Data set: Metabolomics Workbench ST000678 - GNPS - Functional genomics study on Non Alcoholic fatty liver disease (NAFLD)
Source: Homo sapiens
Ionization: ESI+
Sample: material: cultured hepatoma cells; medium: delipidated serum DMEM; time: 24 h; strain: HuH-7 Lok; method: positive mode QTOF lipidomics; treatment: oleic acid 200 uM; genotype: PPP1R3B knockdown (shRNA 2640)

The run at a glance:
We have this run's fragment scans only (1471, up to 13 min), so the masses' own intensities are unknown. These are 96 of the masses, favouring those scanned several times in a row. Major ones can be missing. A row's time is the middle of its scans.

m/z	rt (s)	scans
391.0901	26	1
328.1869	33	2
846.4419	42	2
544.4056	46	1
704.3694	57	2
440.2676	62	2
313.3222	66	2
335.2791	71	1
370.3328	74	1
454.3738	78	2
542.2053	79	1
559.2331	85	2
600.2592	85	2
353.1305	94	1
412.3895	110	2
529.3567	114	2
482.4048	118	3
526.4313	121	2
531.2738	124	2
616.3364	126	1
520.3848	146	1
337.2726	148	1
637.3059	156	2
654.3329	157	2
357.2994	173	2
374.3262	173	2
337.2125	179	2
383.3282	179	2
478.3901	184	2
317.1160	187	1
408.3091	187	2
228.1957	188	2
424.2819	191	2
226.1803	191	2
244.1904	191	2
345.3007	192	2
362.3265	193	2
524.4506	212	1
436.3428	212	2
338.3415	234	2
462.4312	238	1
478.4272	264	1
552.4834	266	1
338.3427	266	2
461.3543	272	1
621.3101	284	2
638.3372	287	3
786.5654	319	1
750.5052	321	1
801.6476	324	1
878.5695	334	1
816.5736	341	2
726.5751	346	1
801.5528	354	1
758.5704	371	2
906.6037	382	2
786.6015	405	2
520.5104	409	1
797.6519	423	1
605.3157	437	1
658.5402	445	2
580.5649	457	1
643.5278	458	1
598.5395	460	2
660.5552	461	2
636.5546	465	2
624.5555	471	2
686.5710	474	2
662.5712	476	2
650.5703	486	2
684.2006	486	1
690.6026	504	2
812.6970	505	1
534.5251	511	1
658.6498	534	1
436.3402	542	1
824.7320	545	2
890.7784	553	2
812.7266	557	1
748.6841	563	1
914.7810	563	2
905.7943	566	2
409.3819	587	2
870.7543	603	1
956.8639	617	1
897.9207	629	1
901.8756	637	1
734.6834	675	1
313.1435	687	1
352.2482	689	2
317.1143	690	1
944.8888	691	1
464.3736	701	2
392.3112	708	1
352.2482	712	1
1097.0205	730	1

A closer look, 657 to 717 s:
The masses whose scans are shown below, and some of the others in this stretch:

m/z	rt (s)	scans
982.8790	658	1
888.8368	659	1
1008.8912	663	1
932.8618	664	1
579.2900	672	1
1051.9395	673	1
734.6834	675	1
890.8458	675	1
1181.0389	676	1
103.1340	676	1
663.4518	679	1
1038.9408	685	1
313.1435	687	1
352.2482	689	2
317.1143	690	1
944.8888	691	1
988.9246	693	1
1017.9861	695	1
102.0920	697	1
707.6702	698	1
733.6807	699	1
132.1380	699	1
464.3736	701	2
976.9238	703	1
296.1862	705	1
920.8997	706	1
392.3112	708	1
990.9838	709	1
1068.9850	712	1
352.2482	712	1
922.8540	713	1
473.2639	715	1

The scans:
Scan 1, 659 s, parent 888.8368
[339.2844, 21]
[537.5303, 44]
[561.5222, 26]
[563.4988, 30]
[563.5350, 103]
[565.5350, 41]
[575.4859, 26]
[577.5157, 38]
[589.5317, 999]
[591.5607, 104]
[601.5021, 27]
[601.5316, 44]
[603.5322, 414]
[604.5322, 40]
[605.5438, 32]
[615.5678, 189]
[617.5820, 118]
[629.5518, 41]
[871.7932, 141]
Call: Best ion formula, uncertain: C57H110NO5+. This scan alone may not settle the call.

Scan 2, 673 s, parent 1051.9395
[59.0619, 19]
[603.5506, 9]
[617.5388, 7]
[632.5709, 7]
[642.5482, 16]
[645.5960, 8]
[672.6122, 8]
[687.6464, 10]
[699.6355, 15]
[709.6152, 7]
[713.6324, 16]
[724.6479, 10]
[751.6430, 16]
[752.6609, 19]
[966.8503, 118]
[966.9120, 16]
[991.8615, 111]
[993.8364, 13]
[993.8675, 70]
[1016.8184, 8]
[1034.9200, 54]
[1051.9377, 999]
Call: Best ion formula, uncertain: C67H123N2O6+. This ion alone may not settle the call. (p = 0.68).
Peak formulas, by exact mass:
603.5506: C43H71O+
642.5482: C41H72NO4+
672.6122: C40H82NO6+
709.6152: C47H81O4+
713.6324: C46H83NO4+•
724.6479: C44H86NO6+
751.6430: C49H85NO4+•
966.8503: C62H112NO6+ loss of C5H11N
966.9120: C63H118N2O4+•
991.8615: C65H115O6+ loss of C2H8N2
993.8675: C64H115NO6+•
1051.9377: C67H123N2O6+ (precursor)

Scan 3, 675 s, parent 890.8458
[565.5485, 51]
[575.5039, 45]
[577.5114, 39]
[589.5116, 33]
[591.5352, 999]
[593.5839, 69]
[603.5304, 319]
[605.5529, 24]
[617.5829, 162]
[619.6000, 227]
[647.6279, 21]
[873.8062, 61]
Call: Best ion formula, uncertain: C57H112NO5+.
Peak formulas, by exact mass:
591.5352: C38H71O4+
593.5839: C39H77O3+
617.5829: C41H77O3+
619.6000: C41H79O3+

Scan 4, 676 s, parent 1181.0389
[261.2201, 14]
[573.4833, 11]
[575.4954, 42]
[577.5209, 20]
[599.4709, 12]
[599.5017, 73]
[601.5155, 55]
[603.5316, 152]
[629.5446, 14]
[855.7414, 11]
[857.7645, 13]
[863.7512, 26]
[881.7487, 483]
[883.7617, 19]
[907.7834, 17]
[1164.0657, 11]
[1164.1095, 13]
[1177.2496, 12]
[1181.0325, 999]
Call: Best ion formula, uncertain: C75H138NO8+. (p = 0.65). Likely class: Glycerolipids.
Peak formulas, by exact mass:
863.7512: C57H99O5+
881.7487: C56H99NO6+•
1181.0325: C75H138NO8+ (precursor)

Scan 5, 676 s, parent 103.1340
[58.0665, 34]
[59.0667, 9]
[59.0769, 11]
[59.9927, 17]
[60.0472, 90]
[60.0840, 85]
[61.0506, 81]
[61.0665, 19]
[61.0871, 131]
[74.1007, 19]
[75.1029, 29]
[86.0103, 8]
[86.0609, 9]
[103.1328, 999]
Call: Precursor loses C2H4 to 75.1029, C3H6 to 61.0871. Formula: undetermined. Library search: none.

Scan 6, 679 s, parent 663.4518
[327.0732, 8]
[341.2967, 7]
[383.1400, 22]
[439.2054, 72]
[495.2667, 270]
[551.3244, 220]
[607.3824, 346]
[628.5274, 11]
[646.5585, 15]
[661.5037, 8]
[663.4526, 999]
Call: Composition C42H64O4P+; not identified further. (p = 0.99). Likely class: Organic phosphoric acids and derivatives.
Peak formulas, by exact mass:
383.1400: C22H24O4P+
439.2054: C26H32O4P+
495.2667: C30H40O4P+
551.3244: C34H48O4P+
663.4526: C42H64O4P+ (precursor)

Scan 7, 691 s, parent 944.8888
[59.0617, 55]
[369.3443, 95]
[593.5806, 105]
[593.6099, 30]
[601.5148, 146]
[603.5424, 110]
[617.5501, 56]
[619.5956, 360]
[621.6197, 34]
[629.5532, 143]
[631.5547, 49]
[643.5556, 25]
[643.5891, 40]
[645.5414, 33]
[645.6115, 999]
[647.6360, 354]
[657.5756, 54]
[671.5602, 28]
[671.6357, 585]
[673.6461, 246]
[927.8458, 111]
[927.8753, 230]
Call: Best ion formula, uncertain: C61H116NO5+. What was isolated is the M+2 isotope of that ion.

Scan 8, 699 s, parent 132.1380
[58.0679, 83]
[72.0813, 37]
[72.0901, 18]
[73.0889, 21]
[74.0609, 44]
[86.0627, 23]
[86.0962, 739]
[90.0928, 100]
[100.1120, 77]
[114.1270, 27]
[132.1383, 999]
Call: C7H18NO+; most likely C7H17NO as [M+H]+. No structure assigned. (p = 0.78). Likely class: Organonitrogen compounds.
Peak formulas, by exact mass:
72.0813: C4H10N+ loss of C3H8O
74.0609: C3H8NO+ loss of C4H10
86.0962: C5H12N+ loss of C2H6O
100.1120: C6H14N+ loss of CH4O
132.1383: C7H18NO+ (precursor)
Possible structures for C7H17NO [M+H]+ (probability):
N-methyl-N-propylpropan-1-amine oxide, CCC[N+](C)([O-])CCC (in silico): 0.13
something else: 0.87

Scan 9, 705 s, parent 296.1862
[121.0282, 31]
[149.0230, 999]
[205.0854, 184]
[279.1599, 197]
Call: [M+NH4]+ of C16H22O4; probably Dibutyl phthalate, CCCCOC(=O)c1ccccc1C(=O)OCCCC or a near isomer. (p = 0.90). Likely class: Benzene and substituted derivatives.
Peak formulas, by exact mass:
149.0230: C8H5O3+
279.1599: C16H23O4+ loss of NH3
Possible structures for C16H22O4 [M+NH4]+ (probability):
Dibutyl phthalate, CCCCOC(=O)c1ccccc1C(=O)OCCCC: 0.45
Diisobutyl phthalate, CC(C)COC(=O)c1ccccc1C(=O)OCC(C)C: 0.03
something else: 0.52

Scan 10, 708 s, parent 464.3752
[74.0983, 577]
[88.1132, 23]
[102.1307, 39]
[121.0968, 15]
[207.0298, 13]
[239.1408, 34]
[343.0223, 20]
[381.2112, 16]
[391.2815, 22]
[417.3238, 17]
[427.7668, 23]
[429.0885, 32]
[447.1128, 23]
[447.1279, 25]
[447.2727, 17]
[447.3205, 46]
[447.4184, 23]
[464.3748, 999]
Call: Best ion formula, uncertain: C28H50NO4+. This scan alone may not settle the call.

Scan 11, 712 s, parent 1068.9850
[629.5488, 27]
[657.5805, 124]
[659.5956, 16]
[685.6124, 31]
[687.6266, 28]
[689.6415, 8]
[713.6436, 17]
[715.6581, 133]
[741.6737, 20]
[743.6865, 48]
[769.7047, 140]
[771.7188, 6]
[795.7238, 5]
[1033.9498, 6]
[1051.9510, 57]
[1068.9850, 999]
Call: C69H130NO6+; most likely C69H126O6 as [M+NH4]+. No structure assigned. (p = 0.90).
Peak formulas, by exact mass:
629.5488: C41H73O4+
657.5805: C43H77O4+
659.5956: C43H79O4+
685.6124: C45H81O4+
687.6266: C45H83O4+
689.6415: C45H85O4+
713.6436: C47H85O4+
715.6581: C47H87O4+
741.6737: C49H89O4+
743.6865: C49H91O4+
769.7047: C51H93O4+
771.7188: C51H95O4+
1033.9498: C69H125O5+ loss of H2O + NH3
1068.9850: C69H130NO6+ (precursor)

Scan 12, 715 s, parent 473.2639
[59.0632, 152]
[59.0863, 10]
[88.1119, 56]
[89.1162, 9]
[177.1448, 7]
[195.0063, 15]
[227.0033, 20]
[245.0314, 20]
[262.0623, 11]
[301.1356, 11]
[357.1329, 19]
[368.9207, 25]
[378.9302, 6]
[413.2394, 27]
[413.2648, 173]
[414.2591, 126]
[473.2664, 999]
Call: By mass alone: 88.1119 C5H14N+, 59.0863 C4H11+. Formula: undetermined. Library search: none.

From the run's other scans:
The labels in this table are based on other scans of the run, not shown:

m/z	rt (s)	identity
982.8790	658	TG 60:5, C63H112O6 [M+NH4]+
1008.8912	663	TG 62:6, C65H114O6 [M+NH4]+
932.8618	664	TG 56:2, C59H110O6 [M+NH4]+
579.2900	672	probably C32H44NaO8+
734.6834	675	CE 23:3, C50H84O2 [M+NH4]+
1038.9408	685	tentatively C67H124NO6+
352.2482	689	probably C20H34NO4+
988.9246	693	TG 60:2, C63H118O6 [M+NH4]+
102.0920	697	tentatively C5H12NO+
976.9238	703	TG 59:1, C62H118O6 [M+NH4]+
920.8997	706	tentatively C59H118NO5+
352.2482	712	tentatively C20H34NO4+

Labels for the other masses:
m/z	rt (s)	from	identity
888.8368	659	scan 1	tentatively C57H110NO5+
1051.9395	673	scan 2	tentatively C67H123N2O6+
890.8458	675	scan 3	tentatively C57H112NO5+
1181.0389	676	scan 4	tentatively C75H138NO8+
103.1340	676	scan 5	unlabelled
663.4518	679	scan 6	C42H64O4P+
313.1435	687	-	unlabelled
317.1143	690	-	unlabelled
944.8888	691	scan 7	perhaps an isotope peak of C61H116NO5+
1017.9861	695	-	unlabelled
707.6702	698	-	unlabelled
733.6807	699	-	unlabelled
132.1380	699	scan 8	probably C7H17NO [M+H]+
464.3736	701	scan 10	tentatively C28H50NO4+
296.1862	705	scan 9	likely Dibutyl phthalate or an isomer, C16H22O4 [M+NH4]+, usually a lab contaminant
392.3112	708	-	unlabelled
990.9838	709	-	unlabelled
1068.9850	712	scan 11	probably C69H126O6 [M+NH4]+
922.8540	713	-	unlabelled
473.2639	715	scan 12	unlabelled